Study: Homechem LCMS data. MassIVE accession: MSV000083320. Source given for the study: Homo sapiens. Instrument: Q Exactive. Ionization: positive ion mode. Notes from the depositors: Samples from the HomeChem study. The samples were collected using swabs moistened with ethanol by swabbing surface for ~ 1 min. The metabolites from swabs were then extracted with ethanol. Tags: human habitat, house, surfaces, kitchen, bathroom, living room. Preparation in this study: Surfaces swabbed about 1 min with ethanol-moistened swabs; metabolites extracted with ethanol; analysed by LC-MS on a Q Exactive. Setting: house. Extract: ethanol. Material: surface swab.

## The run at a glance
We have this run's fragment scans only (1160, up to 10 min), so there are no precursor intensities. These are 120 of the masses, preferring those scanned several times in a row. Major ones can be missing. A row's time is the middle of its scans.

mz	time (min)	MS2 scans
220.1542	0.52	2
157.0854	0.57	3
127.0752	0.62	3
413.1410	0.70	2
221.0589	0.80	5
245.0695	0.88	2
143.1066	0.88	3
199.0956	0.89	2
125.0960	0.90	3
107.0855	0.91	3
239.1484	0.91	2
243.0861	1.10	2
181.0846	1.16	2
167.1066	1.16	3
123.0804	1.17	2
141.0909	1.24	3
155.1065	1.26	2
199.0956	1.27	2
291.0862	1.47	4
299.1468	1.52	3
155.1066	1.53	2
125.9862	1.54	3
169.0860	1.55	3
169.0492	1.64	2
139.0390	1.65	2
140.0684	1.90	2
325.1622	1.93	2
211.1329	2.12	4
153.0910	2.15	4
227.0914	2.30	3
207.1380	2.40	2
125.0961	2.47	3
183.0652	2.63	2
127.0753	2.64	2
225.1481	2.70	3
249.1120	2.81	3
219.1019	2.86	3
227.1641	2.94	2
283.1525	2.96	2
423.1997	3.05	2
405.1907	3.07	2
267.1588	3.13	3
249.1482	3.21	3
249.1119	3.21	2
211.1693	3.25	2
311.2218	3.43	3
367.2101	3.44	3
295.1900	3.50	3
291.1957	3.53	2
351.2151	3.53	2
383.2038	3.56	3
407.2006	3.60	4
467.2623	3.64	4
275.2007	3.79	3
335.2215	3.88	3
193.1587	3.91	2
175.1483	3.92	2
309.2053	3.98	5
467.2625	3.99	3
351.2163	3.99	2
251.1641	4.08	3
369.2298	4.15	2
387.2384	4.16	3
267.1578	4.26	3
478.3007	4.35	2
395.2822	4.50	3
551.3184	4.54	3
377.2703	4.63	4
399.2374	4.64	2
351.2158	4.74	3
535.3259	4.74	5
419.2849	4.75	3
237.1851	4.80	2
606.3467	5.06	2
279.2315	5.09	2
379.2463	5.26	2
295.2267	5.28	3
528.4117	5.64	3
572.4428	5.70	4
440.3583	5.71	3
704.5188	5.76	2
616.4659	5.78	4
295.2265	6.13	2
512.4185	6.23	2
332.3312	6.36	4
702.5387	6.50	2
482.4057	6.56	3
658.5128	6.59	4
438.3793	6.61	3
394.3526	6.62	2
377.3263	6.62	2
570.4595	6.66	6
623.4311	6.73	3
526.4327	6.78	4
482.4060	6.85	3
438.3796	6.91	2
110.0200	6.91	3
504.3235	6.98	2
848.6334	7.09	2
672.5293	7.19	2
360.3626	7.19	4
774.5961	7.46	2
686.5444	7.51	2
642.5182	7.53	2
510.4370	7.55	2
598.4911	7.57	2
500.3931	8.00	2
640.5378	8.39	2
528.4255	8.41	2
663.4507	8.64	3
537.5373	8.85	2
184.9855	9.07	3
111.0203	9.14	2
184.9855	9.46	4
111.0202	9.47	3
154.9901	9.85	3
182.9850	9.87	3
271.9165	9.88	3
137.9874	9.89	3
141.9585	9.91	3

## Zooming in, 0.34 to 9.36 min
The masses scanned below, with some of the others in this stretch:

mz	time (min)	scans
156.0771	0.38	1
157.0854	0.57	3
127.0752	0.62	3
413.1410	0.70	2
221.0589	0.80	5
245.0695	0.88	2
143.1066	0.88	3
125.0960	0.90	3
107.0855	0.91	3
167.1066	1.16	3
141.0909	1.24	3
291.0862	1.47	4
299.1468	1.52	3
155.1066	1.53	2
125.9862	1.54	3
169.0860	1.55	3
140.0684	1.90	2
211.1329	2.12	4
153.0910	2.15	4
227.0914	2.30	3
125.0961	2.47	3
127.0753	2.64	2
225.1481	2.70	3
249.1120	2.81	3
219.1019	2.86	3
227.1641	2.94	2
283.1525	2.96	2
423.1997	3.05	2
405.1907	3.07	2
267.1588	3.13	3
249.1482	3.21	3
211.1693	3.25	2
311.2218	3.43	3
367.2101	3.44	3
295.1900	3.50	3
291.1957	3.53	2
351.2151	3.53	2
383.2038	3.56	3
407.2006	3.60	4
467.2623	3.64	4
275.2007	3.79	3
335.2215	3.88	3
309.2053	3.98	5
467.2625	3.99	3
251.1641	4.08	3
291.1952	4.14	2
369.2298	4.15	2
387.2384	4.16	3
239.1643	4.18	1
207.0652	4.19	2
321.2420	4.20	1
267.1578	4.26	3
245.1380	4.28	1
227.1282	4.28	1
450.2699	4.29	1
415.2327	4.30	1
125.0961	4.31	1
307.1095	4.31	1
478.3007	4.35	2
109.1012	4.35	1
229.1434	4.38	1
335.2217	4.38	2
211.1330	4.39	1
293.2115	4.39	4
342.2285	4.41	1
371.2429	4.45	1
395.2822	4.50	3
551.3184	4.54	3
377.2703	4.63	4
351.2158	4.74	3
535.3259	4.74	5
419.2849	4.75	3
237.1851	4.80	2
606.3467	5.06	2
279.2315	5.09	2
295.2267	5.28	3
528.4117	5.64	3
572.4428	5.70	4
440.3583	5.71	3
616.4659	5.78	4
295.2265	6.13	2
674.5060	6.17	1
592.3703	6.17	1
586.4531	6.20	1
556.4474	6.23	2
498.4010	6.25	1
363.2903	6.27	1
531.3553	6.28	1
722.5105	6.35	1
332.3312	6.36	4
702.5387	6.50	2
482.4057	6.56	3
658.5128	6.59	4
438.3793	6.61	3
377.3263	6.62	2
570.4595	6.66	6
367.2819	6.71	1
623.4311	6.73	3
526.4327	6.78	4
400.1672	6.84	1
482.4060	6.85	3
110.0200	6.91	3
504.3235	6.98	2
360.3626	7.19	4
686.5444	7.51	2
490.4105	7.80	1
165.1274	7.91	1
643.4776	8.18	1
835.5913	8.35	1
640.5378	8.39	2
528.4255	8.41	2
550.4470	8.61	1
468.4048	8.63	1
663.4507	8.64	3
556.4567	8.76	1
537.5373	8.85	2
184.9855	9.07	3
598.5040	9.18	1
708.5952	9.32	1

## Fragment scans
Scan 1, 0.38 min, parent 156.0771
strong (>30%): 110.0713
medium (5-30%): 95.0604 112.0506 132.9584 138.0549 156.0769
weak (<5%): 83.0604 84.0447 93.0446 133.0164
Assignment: [M+H]+ of C6H9N3O2. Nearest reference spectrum histidine, NC(Cc1cnc[nH]1)C(=O)O; the fit is partial, so an isomer is as likely.
Peak formulas, by exact mass: 156.0769 C6H10N3O2+ (precursor) | 110.0713 C5H8N3+ (CH2O2 lost) | 95.0604 C5H7N2+ (CH3NO2 lost) | 93.0446 C5H5N2+ (CH5NO2 lost) | 83.0604 C4H7N2+ (C2H3NO2 lost)

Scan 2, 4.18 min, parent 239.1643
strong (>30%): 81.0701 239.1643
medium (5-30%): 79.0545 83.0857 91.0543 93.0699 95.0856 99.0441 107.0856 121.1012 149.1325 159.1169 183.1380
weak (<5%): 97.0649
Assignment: Ion formula C14H23O3+; adduct and structure open. Estimated probability 1.00.
Peak formulas, by exact mass: 239.1643 C14H23O3+ (precursor) | 183.1380 C11H19O2+ (C3H4O lost) | 159.1169 C12H15+ | 149.1325 C11H17+ (C3H6O3 lost) | 121.1012 C9H13+ (C5H10O3 lost) | 107.0856 C8H11+ (C6H12O3 lost) | 99.0441 C5H7O2+ (C9H16O lost) | 97.0649 C6H9O+ (C8H14O2 lost) | 95.0856 C7H11+ (C7H12O3 lost) | 93.0699 C7H9+ (C7H14O3 lost) | 91.0543 C7H7+ (C7H16O3 lost) | 83.0857 C6H11+ (C8H12O3 lost) | 81.0701 C6H9+ (C8H14O3 lost) | 79.0545 C6H7+ (C8H16O3 lost)

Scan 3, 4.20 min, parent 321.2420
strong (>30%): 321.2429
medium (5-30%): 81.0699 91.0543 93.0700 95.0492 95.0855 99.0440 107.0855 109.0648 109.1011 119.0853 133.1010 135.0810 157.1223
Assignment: Level 3: related to FA 18:4, with +C2H4O (+44.0262 Da). Formula C20H32O3, [M+H]+. The formula is firmer than the structure.
Peak formulas, by exact mass: 321.2429 C20H33O3+ (precursor) | 135.0810 C9H11O+ (C11H22O2 lost) | 133.1010 C10H13+ (C10H20O3 lost) | 119.0853 C9H11+ | 109.1011 C8H13+ | 109.0648 C7H9O+ | 107.0855 C8H11+ | 95.0855 C7H11+ | 95.0492 C6H7O+ | 93.0700 C7H9+ | 91.0543 C7H7+ | 81.0699 C6H9+

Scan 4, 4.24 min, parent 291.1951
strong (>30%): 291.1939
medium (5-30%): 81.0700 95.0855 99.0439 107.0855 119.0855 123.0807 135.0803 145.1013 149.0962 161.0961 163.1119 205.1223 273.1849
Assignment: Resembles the [M+H-2H2O]+ spectrum of Dihydroartemisinin (CC1CCC2C(C)C(O)OC3OC4(C)CCC1C32OO4, m/z 249.1485); the precursor differs by +C3H6. Ion formula C18H27O3+. Treat the relationship as a lead only.
Peak formulas, by exact mass: 291.1939 C18H27O3+ (precursor) | 273.1849 C18H25O2+ (H2O lost) | 163.1119 C11H15O+ (C7H12O2 lost) | 161.0961 C11H13O+ (C7H14O2 lost) | 149.0962 C10H13O+ (C8H14O2 lost) | 145.1013 C11H13+ (C7H14O3 lost) | 135.0803 C9H11O+ (C9H16O2 lost) | 123.0807 C8H11O+ (C10H16O2 lost) | 119.0855 C9H11+ (C9H16O3 lost) | 107.0855 C8H11+ (C10H16O3 lost) | 95.0855 C7H11+ (C11H16O3 lost) | 81.0700 C6H9+

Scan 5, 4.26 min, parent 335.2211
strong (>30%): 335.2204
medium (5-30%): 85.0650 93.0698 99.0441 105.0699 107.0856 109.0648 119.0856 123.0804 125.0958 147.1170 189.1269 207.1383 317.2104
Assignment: Ion formula C20H31O4+; adduct and structure open. Estimated probability 1.00.
Peak formulas, by exact mass: 335.2204 C20H31O4+ (precursor) | 317.2104 C20H29O3+ (H2O lost) | 207.1383 C13H19O2+ (C7H12O2 lost) | 189.1269 C13H17O+ (C7H14O3 lost) | 147.1170 C11H15+ (C9H16O4 lost) | 125.0958 C8H13O+ | 123.0804 C8H11O+ | 119.0856 C9H11+ | 109.0648 C7H9O+ | 107.0856 C8H11+ | 105.0699 C8H9+ | 99.0441 C5H7O2+ | 93.0698 C7H9+ | 85.0650 C5H9O+

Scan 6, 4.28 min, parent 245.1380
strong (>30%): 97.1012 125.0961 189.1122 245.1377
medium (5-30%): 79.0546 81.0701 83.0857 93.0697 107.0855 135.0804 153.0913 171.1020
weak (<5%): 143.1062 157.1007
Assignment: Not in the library, but it fragments like Diethyl 2-methyl-3-oxosuccinate (CCOC(=O)C(=O)C(C)C(=O)OCC) offset by +42.0470 = +C3H6. Ion C12H21O5+, neutral C12H20O5. The scaffold is a hypothesis.
Peak formulas, by exact mass: 245.1377 C12H21O5+ (precursor) | 189.1122 C9H17O4+ (C3H4O lost) | 171.1020 C9H15O3+ (C3H6O2 lost) | 153.0913 C9H13O2+ (C3H8O3 lost) | 135.0804 C9H11O+ | 125.0961 C8H13O+ (C4H8O4 lost) | 107.0855 C8H11+ (C4H10O5 lost) | 97.1012 C7H13+ (C5H8O5 lost) | 93.0697 C7H9+ (C5H12O5 lost) | 83.0857 C6H11+ (C6H10O5 lost) | 81.0701 C6H9+ (C6H12O5 lost) | 79.0546 C6H7+ (C6H14O5 lost)

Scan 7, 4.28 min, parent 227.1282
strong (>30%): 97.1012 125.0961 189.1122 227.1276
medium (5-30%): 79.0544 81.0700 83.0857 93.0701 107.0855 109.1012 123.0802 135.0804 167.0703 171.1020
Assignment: Ion formula C12H19O4+; adduct and structure open. May be an in-source fragment. Estimated probability 1.00.
Peak formulas, by exact mass: 227.1276 C12H19O4+ (precursor) | 189.1122 C9H17O4+ (C3H2 lost) | 171.1020 C9H15O3+ (C3H4O lost) | 167.0703 C9H11O3+ (C3H8O lost) | 135.0804 C9H11O+ (C3H8O3 lost) | 125.0961 C8H13O+ (C4H6O3 lost) | 123.0802 C8H11O+ (C4H8O3 lost) | 109.1012 C8H13+ (C4H6O4 lost) | 107.0855 C8H11+ (C4H8O4 lost) | 97.1012 C7H13+ (C5H6O4 lost) | 93.0701 C7H9+ (C5H10O4 lost) | 83.0857 C6H11+ (C6H8O4 lost) | 81.0700 C6H9+ (C6H10O4 lost) | 79.0544 C6H7+ (C6H12O4 lost)

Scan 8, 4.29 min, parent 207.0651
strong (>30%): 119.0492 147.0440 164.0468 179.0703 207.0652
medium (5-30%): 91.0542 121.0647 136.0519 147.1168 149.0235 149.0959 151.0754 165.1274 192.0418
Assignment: Ion formula C11H11O4+; adduct and structure open. Estimated probability 1.00.
Peak formulas, by exact mass: 207.0652 C11H11O4+ (precursor) | 192.0418 C10H8O4+• | 179.0703 C10H11O3+ (CO lost) | 164.0468 C9H8O3+• | 151.0754 C9H11O2+ (C2O2 lost) | 149.0235 C8H5O3+ (C3H6O lost) | 147.0440 C9H7O2+ (C2H4O2 lost) | 136.0519 C8H8O2+• | 121.0647 C8H9O+ (C3H2O3 lost) | 119.0492 C8H7O+ (C3H4O3 lost) | 91.0542 C7H7+ (C4H4O4 lost)

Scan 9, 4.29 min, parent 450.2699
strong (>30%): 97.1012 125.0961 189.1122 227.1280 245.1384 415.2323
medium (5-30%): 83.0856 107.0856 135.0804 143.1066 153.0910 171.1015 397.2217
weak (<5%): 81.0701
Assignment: Tentative composition C21H40NO9+.
Peak formulas, by exact mass: 415.2323 C21H35O8+ (H2O + NH3 lost) | 397.2217 C21H33O7+ (2 H2O + NH3 lost) | 245.1384 C12H21O5+ | 227.1280 C12H19O4+ | 189.1122 C9H17O4+ | 171.1015 C9H15O3+ | 153.0910 C9H13O2+ | 143.1066 C8H15O2+ | 135.0804 C9H11O+ | 125.0961 C8H13O+ | 107.0856 C8H11+ | 97.1012 C7H13+ | 83.0856 C6H11+ | 81.0701 C6H9+

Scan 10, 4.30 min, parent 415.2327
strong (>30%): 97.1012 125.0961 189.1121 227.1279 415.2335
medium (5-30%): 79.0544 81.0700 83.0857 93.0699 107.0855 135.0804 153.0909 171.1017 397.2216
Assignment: Ion formula C21H35O8+; adduct and structure open. Estimated probability 0.94.
Peak formulas, by exact mass: 415.2335 C21H35O8+ (precursor) | 397.2216 C21H33O7+ (H2O lost) | 227.1279 C12H19O4+ (C9H16O4 lost) | 189.1121 C9H17O4+ | 171.1017 C9H15O3+ | 153.0909 C9H13O2+ | 135.0804 C9H11O+ | 125.0961 C8H13O+ | 107.0855 C8H11+ | 97.1012 C7H13+ | 93.0699 C7H9+ | 83.0857 C6H11+ | 81.0700 C6H9+ | 79.0544 C6H7+

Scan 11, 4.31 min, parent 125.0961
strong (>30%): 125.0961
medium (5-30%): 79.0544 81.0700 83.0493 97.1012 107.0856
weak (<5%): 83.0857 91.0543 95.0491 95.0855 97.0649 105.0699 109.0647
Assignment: Ion formula C8H13O+; adduct and structure open. Estimated probability 1.00. Likely class: Organooxygen compounds.
Peak formulas, by exact mass: 125.0961 C8H13O+ (precursor) | 109.0647 C7H9O+ (CH4 lost) | 107.0856 C8H11+ (H2O lost) | 97.1012 C7H13+ (CO lost) | 97.0649 C6H9O+ (C2H4 lost) | 95.0855 C7H11+ (CH2O lost) | 91.0543 C7H7+ | 83.0857 C6H11+ (C2H2O lost) | 83.0493 C5H7O+ (C3H6 lost) | 81.0700 C6H9+ (C2H4O lost) | 79.0544 C6H7+ (C2H6O lost)

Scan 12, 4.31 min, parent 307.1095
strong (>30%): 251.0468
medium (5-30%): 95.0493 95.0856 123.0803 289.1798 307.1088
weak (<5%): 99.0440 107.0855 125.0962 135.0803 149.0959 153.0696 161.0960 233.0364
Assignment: Tentative composition C16H20O4P+. Estimated probability 0.63.
Peak formulas, by exact mass: 307.1088 C16H20O4P+ (precursor) | 251.0468 C12H12O4P+ (C4H8 lost) | 233.0364 C12H10O3P+ (C4H10O lost) | 161.0960 C11H13O+ (C5H7O3P lost) | 149.0959 C10H13O+ (C6H7O3P lost) | 125.0962 C8H13O+ (C8H7O3P lost) | 123.0803 C8H11O+ (C8H9O3P lost) | 107.0855 C8H11+ | 95.0856 C7H11+ | 95.0493 C6H7O+
Structure candidates for C16H19O4P [M+H]+, most likely first: butyl diphenyl phosphate, CCCCOP(=O)(Oc1ccccc1)Oc1ccccc1 0.33 | butan-2-yl diphenyl phosphate, CCC(C)OP(=O)(Oc1ccccc1)Oc1ccccc1 0.06 | something else 0.61

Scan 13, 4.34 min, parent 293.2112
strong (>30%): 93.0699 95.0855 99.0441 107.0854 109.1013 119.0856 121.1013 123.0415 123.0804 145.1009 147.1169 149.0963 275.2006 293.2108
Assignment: Ion formula C18H29O3+; adduct and structure open. Estimated probability 1.00.
Peak formulas, by exact mass: 293.2108 C18H29O3+ (precursor) | 275.2006 C18H27O2+ (H2O lost) | 149.0963 C10H13O+ (C8H16O2 lost) | 147.1169 C11H15+ (C7H14O3 lost) | 145.1009 C11H13+ (C7H16O3 lost) | 123.0804 C8H11O+ (C10H18O2 lost) | 121.1013 C9H13+ (C9H16O3 lost) | 119.0856 C9H11+ (C9H18O3 lost) | 109.1013 C8H13+ (C10H16O3 lost) | 107.0854 C8H11+ (C10H18O3 lost) | 99.0441 C5H7O2+ (C13H22O lost) | 95.0855 C7H11+ (C11H18O3 lost) | 93.0699 C7H9+

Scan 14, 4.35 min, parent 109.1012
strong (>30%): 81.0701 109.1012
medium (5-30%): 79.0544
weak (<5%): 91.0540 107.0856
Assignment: Ion formula C8H13+; adduct and structure open. Estimated probability 1.00.
Peak formulas, by exact mass: 109.1012 C8H13+ (precursor) | 81.0701 C6H9+ (C2H4 lost) | 79.0544 C6H7+ (C2H6 lost)

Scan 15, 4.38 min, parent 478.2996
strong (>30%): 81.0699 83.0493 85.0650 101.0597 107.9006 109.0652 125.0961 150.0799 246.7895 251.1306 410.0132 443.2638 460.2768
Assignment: Ion formula C23H44NO9+; adduct and structure open. Estimated probability 0.96.
Peak formulas, by exact mass: 443.2638 C23H39O8+ (H2O + NH3 lost) | 251.1306 C17H17NO+• | 125.0961 C8H13O+ | 109.0652 C7H9O+ | 101.0597 C5H9O2+ | 85.0650 C5H9O+ | 83.0493 C5H7O+ | 81.0699 C6H9+

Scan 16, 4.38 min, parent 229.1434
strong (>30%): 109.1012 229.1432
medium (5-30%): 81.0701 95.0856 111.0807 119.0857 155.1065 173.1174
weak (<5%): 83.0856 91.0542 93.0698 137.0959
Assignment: Ion C12H21O4+, likely [M+H]+ of C12H20O4; structure open. Estimated probability 0.92.
Peak formulas, by exact mass: 229.1432 C12H21O4+ (precursor) | 173.1174 C9H17O3+ (C3H4O lost) | 155.1065 C9H15O2+ (C3H6O2 lost) | 137.0959 C9H13O+ (C3H8O3 lost) | 119.0857 C9H11+ | 111.0807 C7H11O+ (C5H10O3 lost) | 109.1012 C8H13+ (C4H8O4 lost) | 95.0856 C7H11+ (C5H10O4 lost) | 83.0856 C6H11+ (C6H10O4 lost) | 81.0701 C6H9+ (C6H12O4 lost)

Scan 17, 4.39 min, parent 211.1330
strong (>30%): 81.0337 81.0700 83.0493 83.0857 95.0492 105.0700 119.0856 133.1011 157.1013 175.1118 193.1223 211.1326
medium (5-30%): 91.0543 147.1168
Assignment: Level 3: related to the [M+H-H2O]+ ion of Brassylic acid, O=C(O)CCCCCCCCCCCC(=O)O, with -CH4 (-16.0313 Da). Ion formula C12H19O3+. The formula is firmer than the structure.
Peak formulas, by exact mass: 211.1326 C12H19O3+ (precursor) | 193.1223 C12H17O2+ (H2O lost) | 175.1118 C12H15O+ (2 H2O lost) | 157.1013 C12H13+ (3 H2O lost) | 147.1168 C11H15+ (CH2O2 + H2O lost) | 133.1011 C10H13+ (C2H6O3 lost) | 119.0856 C9H11+ (C3H8O3 lost) | 105.0700 C8H9+ (C4H10O3 lost) | 95.0492 C6H7O+ (C6H12O2 lost) | 91.0543 C7H7+ (C5H12O3 lost) | 83.0857 C6H11+ (C6H8O3 lost) | 83.0493 C5H7O+ (C7H12O2 lost) | 81.0700 C6H9+ (C6H10O3 lost) | 81.0337 C5H5O+ (C7H14O2 lost)

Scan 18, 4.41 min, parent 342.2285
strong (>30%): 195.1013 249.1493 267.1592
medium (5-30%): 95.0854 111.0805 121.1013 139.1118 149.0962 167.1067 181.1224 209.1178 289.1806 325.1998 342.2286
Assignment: Ion C18H32NO5+, likely [M+NH4]+ of C18H28O5; structure open. Estimated probability 0.92.
Peak formulas, by exact mass: 342.2286 C18H32NO5+ (precursor) | 325.1998 C18H29O5+ (NH3 lost) | 289.1806 C18H25O3+ (2 H2O + NH3 lost) | 267.1592 C15H23O4+ (C3H9NO lost) | 249.1493 C15H21O3+ | 209.1178 C12H17O3+ (C6H15NO2 lost) | 195.1013 C11H15O3+ (C7H17NO2 lost) | 181.1224 C11H17O2+ (C7H15NO3 lost) | 167.1067 C10H15O2+ (C8H17NO3 lost) | 149.0962 C10H13O+ (C8H19NO4 lost) | 139.1118 C9H15O+ | 121.1013 C9H13+ | 111.0805 C7H11O+ | 95.0854 C7H11+

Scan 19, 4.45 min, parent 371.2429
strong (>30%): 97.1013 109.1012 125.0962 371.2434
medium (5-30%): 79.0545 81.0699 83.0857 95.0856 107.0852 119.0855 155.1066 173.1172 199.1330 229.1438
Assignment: Ion formula C20H35O6+; adduct and structure open. This ion alone may not settle the call. Estimated probability 0.94.
Peak formulas, by exact mass: 371.2434 C20H35O6+ (precursor) | 229.1438 C12H21O4+ (C8H14O2 lost) | 199.1330 C11H19O3+ (C9H16O3 lost) | 173.1172 C9H17O3+ (C11H18O3 lost) | 155.1066 C9H15O2+ | 125.0962 C8H13O+ | 119.0855 C9H11+ | 109.1012 C8H13+ | 107.0852 C8H11+ | 97.1013 C7H13+ | 95.0856 C7H11+ | 83.0857 C6H11+ | 81.0699 C6H9+ | 79.0545 C6H7+

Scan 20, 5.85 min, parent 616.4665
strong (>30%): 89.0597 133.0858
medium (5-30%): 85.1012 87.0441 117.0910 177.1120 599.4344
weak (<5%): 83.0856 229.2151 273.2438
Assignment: Ion C30H66NO11+, likely [M+NH4]+ of C30H62O11; structure open. Estimated probability 0.97.
Peak formulas, by exact mass: 599.4344 C30H63O11+ (NH3 lost) | 177.1120 C8H17O4+ | 133.0858 C6H13O3+ | 117.0910 C6H13O2+ | 89.0597 C4H9O2+ | 87.0441 C4H7O2+ | 85.1012 C6H13+
Structure candidates for C30H62O11 [M+NH4]+, most likely first: CCCCCCCCCCOCCOCCOCCOCCOCCOCCOCCOCCOCCOCCO 0.46 | something else 0.54

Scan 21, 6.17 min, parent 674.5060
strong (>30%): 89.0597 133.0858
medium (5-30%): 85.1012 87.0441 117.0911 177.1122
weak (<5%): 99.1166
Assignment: [M+NH4]+ of C33H68O12; a weak lead is CCCCCCCCCCCOCCOCCOCCOCCOCCOCCOCCOCCOCCOCCOCCO or something close to it. Estimated probability 0.61. Likely class: Organooxygen compounds.
Peak formulas, by exact mass: 177.1122 C8H17O4+ | 133.0858 C6H13O3+ | 117.0911 C6H13O2+ | 89.0597 C4H9O2+ | 87.0441 C4H7O2+ | 85.1012 C6H13+

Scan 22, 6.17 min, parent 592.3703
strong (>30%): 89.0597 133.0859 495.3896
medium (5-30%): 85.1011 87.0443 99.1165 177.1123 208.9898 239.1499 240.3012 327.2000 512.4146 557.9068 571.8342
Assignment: [M+NH4]+ of C26H54O11S; a weak lead is CCCCCCCCCCCCOCCOCCOCCOCCOCCOCCOCCOS(=O)(=O)O or something close to it. Estimated probability 0.55.
Peak formulas, by exact mass: 495.3896 C26H55O8+ (H3NO3S lost) | 327.2000 C14H31O8+ | 239.1499 C10H23O6+ | 208.9898 C9H5O4S+ | 177.1123 C8H17O4+ | 133.0859 C6H13O3+ | 99.1165 C7H15+ | 89.0597 C4H9O2+ | 87.0443 C4H7O2+ | 85.1011 C6H13+

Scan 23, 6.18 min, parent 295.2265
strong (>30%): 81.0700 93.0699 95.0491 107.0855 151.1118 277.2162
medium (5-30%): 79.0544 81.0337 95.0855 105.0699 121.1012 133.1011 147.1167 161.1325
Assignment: Ion C18H31O3+, likely [M+H]+ of C18H30O3; structure open. Estimated probability 0.98.
Peak formulas, by exact mass: 277.2162 C18H29O2+ (H2O lost) | 161.1325 C12H17+ (C6H14O3 lost) | 151.1118 C10H15O+ (C8H16O2 lost) | 147.1167 C11H15+ (C7H16O3 lost) | 133.1011 C10H13+ (C8H18O3 lost) | 121.1012 C9H13+ (C9H18O3 lost) | 107.0855 C8H11+ (C10H20O3 lost) | 105.0699 C8H9+ (C10H22O3 lost) | 95.0855 C7H11+ | 95.0491 C6H7O+ | 93.0699 C7H9+ | 81.0700 C6H9+ | 81.0337 C5H5O+ | 79.0544 C6H7+

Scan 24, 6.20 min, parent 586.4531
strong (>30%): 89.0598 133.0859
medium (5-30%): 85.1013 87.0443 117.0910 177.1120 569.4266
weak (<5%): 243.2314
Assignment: Likely CCCCCCCCCCCOCCOCCOCCOCCOCCOCCOCCOCCOCCO or a close isomer (C29H60O10, [M+NH4]+). Estimated probability 0.70.
Peak formulas, by exact mass: 569.4266 C29H61O10+ (NH3 lost) | 177.1120 C8H17O4+ | 133.0859 C6H13O3+ | 117.0910 C6H13O2+ | 89.0598 C4H9O2+ | 87.0443 C4H7O2+ | 85.1013 C6H13+

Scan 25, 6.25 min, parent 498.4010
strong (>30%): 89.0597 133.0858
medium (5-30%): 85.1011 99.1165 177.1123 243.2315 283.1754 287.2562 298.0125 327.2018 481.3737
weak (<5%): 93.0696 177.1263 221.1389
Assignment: [M+NH4]+ of C25H52O8; a weak lead is CCCCCCCCCCCOCCOCCOCCOCCOCCOCCOCCO or something close to it. Estimated probability 0.54.
Peak formulas, by exact mass: 481.3737 C25H53O8+ (NH3 lost) | 327.2018 C14H31O8+ (C11H25N lost) | 283.1754 C12H27O7+ | 243.2315 C15H31O2+ | 221.1389 C10H21O5+ | 177.1123 C8H17O4+ | 133.0858 C6H13O3+ | 99.1165 C7H15+ | 93.0696 C7H9+ | 89.0597 C4H9O2+ | 85.1011 C6H13+

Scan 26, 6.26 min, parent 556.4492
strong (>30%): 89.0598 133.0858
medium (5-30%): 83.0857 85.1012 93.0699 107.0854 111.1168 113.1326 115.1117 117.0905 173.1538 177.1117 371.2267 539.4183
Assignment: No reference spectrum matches. No confident formula. Low-mass fragments fit 173.1538 C10H21O2+, 133.0858 C6H13O3+, 115.1117 C7H15O+, 113.1326 C8H17+, 111.1168 C8H15+, 107.0854 C8H11+, 93.0699 C7H9+, 89.0598 C4H9O2+, 85.1012 C6H13+, 83.0857 C6H11+. Often a marker: 133.0858 (polyethylene glycol unit), 89.0598 (polyethylene glycol unit); isomers are possible.

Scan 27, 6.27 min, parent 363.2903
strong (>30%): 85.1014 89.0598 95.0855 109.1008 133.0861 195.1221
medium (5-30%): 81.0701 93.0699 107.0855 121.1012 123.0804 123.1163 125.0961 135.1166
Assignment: Tentative composition C23H39O3+. This ion alone may not settle the call. Estimated probability 0.64.
Peak formulas, by exact mass: 135.1166 C10H15+ | 125.0961 C8H13O+ | 123.1163 C9H15+ | 123.0804 C8H11O+ | 121.1012 C9H13+ | 109.1008 C8H13+ | 107.0855 C8H11+ | 95.0855 C7H11+ | 93.0699 C7H9+ | 85.1014 C6H13+ | 81.0701 C6H9+

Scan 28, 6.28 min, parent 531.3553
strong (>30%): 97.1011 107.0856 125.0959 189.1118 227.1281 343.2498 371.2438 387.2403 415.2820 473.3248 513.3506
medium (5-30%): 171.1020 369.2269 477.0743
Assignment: Tentative composition C28H51O9+. This scan alone may not settle the call. Estimated probability 0.80.
Peak formulas, by exact mass: 371.2438 C20H35O6+ (C8H16O3 lost) | 369.2269 C20H33O6+ (C8H18O3 lost) | 227.1281 C12H19O4+ | 189.1118 C9H17O4+ | 171.1020 C9H15O3+ | 125.0959 C8H13O+ | 107.0856 C8H11+ | 97.1011 C7H13+

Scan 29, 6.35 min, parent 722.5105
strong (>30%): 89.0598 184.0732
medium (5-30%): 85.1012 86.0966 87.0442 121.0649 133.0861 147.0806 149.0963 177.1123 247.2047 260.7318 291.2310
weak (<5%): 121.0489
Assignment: Level 4: C41H73NO7P+.
Peak formulas, by exact mass: 291.2310 C19H31O2+ | 247.2047 C17H27O+ | 184.0732 C5H15NO4P+ | 149.0963 C10H13O+ | 147.0806 C10H11O+ | 121.0649 C8H9O+ | 121.0489 C4H9O4+ | 87.0442 C4H7O2+ | 86.0966 C5H12N+ | 85.1012 C6H13+

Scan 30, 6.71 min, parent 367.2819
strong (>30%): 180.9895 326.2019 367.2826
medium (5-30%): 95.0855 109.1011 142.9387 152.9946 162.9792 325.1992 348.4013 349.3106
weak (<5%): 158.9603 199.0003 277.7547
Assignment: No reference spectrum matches. No confident formula. Low-mass fragments fit 109.1011 C8H13+, 95.0855 C7H11+.

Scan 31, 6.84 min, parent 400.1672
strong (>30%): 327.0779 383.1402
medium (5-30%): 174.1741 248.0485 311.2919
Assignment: Tentative composition C22H27NO4P+. This ion alone may not settle the call. Estimated probability 0.60.
Peak formulas, by exact mass: 383.1402 C22H24O4P+ (NH3 lost) | 327.0779 C18H16O4P+ (C4H11N lost)

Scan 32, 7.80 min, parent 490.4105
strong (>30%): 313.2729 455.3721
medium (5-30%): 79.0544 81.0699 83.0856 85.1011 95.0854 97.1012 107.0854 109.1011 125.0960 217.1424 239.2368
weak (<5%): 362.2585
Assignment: Ion formula C27H56NO6+; adduct and structure open. Estimated probability 0.98.
Peak formulas, by exact mass: 455.3721 C27H51O5+ (H2O + NH3 lost) | 313.2729 C19H37O3+ (C8H19NO3 lost) | 239.2368 C16H31O+ | 217.1424 C11H21O4+ | 125.0960 C8H13O+ | 109.1011 C8H13+ | 107.0854 C8H11+ | 97.1012 C7H13+ | 95.0854 C7H11+ | 85.1011 C6H13+ | 83.0856 C6H11+ | 81.0699 C6H9+ | 79.0544 C6H7+

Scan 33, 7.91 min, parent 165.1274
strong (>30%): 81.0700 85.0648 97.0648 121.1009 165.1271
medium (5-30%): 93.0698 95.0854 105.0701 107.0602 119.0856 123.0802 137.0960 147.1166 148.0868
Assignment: Ion formula C11H17O+; adduct and structure open. Estimated probability 1.00.
Peak formulas, by exact mass: 165.1271 C11H17O+ (precursor) | 147.1166 C11H15+ (H2O lost) | 137.0960 C9H13O+ (C2H4 lost) | 123.0802 C8H11O+ (C3H6 lost) | 121.1009 C9H13+ (C2H4O lost) | 119.0856 C9H11+ (C2H6O lost) | 105.0701 C8H9+ (C3H8O lost) | 97.0648 C6H9O+ (C5H8 lost) | 95.0854 C7H11+ (C4H6O lost) | 93.0698 C7H9+ (C4H8O lost) | 85.0648 C5H9O+ (C6H8 lost) | 81.0700 C6H9+ (C5H8O lost)

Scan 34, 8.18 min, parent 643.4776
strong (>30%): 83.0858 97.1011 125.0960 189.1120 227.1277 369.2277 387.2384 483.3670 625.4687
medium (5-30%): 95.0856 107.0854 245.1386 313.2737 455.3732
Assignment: Ion C36H67O9+, likely [M+H]+ of C36H66O9; structure open. Estimated probability 0.99.
Peak formulas, by exact mass: 625.4687 C36H65O8+ (H2O lost) | 483.3670 C28H51O6+ (C8H16O3 lost) | 455.3732 C27H51O5+ (C9H16O4 lost) | 387.2384 C20H35O7+ | 369.2277 C20H33O6+ | 313.2737 C19H37O3+ | 245.1386 C12H21O5+ | 227.1277 C12H19O4+ | 189.1120 C9H17O4+ | 125.0960 C8H13O+ | 107.0854 C8H11+ | 97.1011 C7H13+ | 95.0856 C7H11+ | 83.0858 C6H11+

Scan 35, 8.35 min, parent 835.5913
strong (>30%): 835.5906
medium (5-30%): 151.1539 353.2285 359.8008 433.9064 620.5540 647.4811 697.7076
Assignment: Tentative composition C46H84NaO11+. This ion alone may not settle the call.

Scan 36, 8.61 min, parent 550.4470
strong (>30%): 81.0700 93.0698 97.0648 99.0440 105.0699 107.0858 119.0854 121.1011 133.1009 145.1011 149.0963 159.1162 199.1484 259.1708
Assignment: Ion formula C33H60NO5+; adduct and structure open. Estimated probability 0.99.
Peak formulas, by exact mass: 199.1484 C15H19+ | 159.1162 C12H15+ | 149.0963 C10H13O+ | 145.1011 C11H13+ | 133.1009 C10H13+ | 121.1011 C9H13+ | 119.0854 C9H11+ | 107.0858 C8H11+ | 105.0699 C8H9+ | 99.0440 C5H7O2+ | 97.0648 C6H9O+ | 93.0698 C7H9+ | 81.0700 C6H9+

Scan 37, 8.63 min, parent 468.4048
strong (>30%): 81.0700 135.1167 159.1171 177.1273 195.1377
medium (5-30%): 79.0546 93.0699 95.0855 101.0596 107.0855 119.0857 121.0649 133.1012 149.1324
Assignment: Ion formula C28H54NO4+; adduct and structure open. Estimated probability 0.93.
Peak formulas, by exact mass: 195.1377 C12H19O2+ | 177.1273 C12H17O+ | 159.1171 C12H15+ | 149.1324 C11H17+ | 135.1167 C10H15+ | 133.1012 C10H13+ | 121.0649 C8H9O+ | 119.0857 C9H11+ | 107.0855 C8H11+ | 101.0596 C5H9O2+ | 95.0855 C7H11+ | 93.0699 C7H9+ | 81.0700 C6H9+ | 79.0546 C6H7+

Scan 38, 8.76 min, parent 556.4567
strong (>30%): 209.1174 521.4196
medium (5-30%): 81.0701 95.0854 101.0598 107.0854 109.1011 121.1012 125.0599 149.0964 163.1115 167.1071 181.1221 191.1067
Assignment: Ion C32H62NO6+, likely [M+NH4]+ of C32H58O6; structure open. Estimated probability 0.80.
Peak formulas, by exact mass: 521.4196 C32H57O5+ (H2O + NH3 lost) | 209.1174 C12H17O3+ | 191.1067 C12H15O2+ | 181.1221 C11H17O2+ | 167.1071 C10H15O2+ | 163.1115 C11H15O+ | 149.0964 C10H13O+ | 125.0599 C7H9O2+ | 121.1012 C9H13+ | 109.1011 C8H13+ | 107.0854 C8H11+ | 101.0598 C5H9O2+ | 95.0854 C7H11+ | 81.0701 C6H9+

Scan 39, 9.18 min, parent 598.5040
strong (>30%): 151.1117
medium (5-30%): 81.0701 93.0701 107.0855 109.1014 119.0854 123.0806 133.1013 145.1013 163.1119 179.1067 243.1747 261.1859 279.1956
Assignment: Ion C35H68NO6+, likely [M+NH4]+ of C35H64O6; structure open. Estimated probability 0.80.
Peak formulas, by exact mass: 279.1956 C17H27O3+ | 261.1859 C17H25O2+ | 243.1747 C17H23O+ | 179.1067 C11H15O2+ | 163.1119 C11H15O+ | 151.1117 C10H15O+ | 145.1013 C11H13+ | 133.1013 C10H13+ | 123.0806 C8H11O+ | 119.0854 C9H11+ | 109.1014 C8H13+ | 107.0855 C8H11+ | 93.0701 C7H9+ | 81.0701 C6H9+

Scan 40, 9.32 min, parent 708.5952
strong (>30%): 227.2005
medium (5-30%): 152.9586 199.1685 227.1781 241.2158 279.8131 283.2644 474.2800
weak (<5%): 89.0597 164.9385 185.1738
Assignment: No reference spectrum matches. Formula candidates: C46H78NO4+, score 0.11.

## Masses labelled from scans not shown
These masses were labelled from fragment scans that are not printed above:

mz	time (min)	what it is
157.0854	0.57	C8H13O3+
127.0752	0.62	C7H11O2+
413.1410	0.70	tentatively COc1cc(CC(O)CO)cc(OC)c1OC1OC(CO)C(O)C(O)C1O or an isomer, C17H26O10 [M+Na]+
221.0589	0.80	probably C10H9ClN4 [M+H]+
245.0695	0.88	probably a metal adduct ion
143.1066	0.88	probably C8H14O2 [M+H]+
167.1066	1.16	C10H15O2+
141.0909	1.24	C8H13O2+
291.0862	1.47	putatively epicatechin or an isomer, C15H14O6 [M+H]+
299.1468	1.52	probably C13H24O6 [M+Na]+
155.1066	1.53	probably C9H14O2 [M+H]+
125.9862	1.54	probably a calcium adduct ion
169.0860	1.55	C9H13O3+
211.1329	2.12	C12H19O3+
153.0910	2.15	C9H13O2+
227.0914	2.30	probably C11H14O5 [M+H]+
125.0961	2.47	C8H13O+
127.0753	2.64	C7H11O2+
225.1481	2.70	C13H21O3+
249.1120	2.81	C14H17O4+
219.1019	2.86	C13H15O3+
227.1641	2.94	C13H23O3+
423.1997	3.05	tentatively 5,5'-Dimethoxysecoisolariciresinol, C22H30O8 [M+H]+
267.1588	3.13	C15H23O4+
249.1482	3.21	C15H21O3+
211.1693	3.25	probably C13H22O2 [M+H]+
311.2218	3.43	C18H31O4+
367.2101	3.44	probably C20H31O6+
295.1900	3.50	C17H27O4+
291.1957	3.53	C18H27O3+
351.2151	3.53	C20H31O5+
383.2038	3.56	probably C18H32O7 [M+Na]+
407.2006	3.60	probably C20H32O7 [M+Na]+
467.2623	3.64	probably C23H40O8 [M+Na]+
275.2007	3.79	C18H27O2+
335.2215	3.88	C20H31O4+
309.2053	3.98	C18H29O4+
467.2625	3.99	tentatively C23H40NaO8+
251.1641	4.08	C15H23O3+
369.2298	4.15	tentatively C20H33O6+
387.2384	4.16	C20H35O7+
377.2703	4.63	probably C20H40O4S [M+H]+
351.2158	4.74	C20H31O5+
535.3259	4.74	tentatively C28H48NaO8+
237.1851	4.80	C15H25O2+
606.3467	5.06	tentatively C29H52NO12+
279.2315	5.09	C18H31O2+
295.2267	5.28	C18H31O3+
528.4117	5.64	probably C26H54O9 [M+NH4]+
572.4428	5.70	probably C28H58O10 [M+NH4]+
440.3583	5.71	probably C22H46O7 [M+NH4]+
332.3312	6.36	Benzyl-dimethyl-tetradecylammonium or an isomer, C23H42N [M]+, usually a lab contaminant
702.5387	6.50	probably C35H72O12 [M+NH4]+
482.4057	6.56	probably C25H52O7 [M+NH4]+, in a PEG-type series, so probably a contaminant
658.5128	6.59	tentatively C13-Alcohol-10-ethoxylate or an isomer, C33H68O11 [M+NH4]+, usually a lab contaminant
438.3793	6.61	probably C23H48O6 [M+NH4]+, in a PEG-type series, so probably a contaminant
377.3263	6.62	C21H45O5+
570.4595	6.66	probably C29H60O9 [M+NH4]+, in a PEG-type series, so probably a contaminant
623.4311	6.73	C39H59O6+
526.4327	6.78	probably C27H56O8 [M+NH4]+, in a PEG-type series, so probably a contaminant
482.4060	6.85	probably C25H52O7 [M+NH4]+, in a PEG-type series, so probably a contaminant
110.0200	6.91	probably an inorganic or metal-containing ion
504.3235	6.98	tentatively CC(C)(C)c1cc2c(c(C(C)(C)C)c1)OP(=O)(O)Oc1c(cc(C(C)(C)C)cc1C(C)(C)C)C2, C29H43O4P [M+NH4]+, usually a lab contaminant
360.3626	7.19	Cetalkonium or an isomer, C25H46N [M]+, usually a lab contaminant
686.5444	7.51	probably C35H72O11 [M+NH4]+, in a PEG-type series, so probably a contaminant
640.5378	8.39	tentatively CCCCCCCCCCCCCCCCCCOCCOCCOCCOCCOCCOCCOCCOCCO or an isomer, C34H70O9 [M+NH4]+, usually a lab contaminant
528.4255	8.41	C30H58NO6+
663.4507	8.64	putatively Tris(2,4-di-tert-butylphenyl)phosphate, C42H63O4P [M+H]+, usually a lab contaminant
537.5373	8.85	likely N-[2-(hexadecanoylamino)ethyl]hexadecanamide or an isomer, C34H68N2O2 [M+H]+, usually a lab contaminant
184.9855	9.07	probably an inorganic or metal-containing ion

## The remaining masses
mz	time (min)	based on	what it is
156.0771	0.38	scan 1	tentatively histidine or an isomer, C6H9N3O2 [M+H]+
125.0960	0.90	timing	probably [M+H-H2O]+ of the molecule that gives 143.1066 (C8H14O2)
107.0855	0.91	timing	probably [M+H-2H2O]+ of the molecule that gives 143.1066 (C8H14O2)
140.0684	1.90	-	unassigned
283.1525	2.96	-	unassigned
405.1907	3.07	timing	probably [M+H-H2O]+ of the molecule that gives 423.1997 (tentatively 5,5'-Dimethoxysecoisolariciresinol)
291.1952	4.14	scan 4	C18H27O3+
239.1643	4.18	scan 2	C14H23O3+
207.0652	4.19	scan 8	C11H11O4+
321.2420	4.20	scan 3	probably C20H32O3 [M+H]+
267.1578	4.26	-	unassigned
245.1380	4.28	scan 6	C12H21O5+
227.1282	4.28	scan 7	C12H19O4+
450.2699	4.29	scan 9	tentatively C21H40NO9+
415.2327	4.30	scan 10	C21H35O8+
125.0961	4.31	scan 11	C8H13O+
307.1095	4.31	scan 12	tentatively C16H20O4P+
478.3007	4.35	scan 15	C23H44NO9+
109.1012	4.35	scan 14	C8H13+
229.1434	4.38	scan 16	probably C12H20O4 [M+H]+
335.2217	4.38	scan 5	C20H31O4+
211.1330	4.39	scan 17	C12H19O3+
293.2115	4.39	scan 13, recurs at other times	C18H29O3+ (perhaps background, or a peak's tail)
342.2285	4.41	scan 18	probably C18H28O5 [M+NH4]+
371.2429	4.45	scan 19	probably C20H35O6+
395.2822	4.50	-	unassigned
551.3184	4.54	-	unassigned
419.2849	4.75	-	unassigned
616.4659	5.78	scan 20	probably C30H62O11 [M+NH4]+
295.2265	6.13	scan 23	probably C18H30O3 [M+H]+
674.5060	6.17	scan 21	tentatively CCCCCCCCCCCOCCOCCOCCOCCOCCOCCOCCOCCOCCOCCOCCO or an isomer, C33H68O12 [M+NH4]+, usually a lab contaminant
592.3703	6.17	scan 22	tentatively CCCCCCCCCCCCOCCOCCOCCOCCOCCOCCOCCOS(=O)(=O)O or an isomer, C26H54O11S [M+NH4]+, usually a lab contaminant
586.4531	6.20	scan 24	likely CCCCCCCCCCCOCCOCCOCCOCCOCCOCCOCCOCCOCCO or an isomer, C29H60O10 [M+NH4]+, usually a lab contaminant
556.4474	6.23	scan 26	unassigned
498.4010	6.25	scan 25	tentatively CCCCCCCCCCCOCCOCCOCCOCCOCCOCCOCCO or an isomer, C25H52O8 [M+NH4]+, usually a lab contaminant
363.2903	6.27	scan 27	tentatively C23H39O3+
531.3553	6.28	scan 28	tentatively C28H51O9+
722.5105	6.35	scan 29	C41H73NO7P+
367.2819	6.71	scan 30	unassigned
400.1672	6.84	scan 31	tentatively C22H27NO4P+
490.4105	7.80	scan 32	C27H56NO6+
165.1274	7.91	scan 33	C11H17O+
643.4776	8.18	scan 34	probably C36H66O9 [M+H]+
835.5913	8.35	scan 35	tentatively C46H84NaO11+
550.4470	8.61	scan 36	C33H60NO5+
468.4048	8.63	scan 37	C28H54NO4+
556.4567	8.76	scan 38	probably C32H58O6 [M+NH4]+
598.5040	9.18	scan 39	probably C35H64O6 [M+NH4]+
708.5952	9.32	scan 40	unassigned

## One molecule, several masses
- At 0.88 min, 3 masses probably come from one molecule, C8H14O2: 143.1066 [M+H]+, 125.0960 [M+H-H2O]+ and 107.0855 [M+H-2H2O]+.
- At 3.05 min, 2 masses probably come from one molecule, tentatively 5,5'-Dimethoxysecoisolariciresinol (C22H30O8): 423.1997 [M+H]+ and 405.1907 [M+H-H2O]+.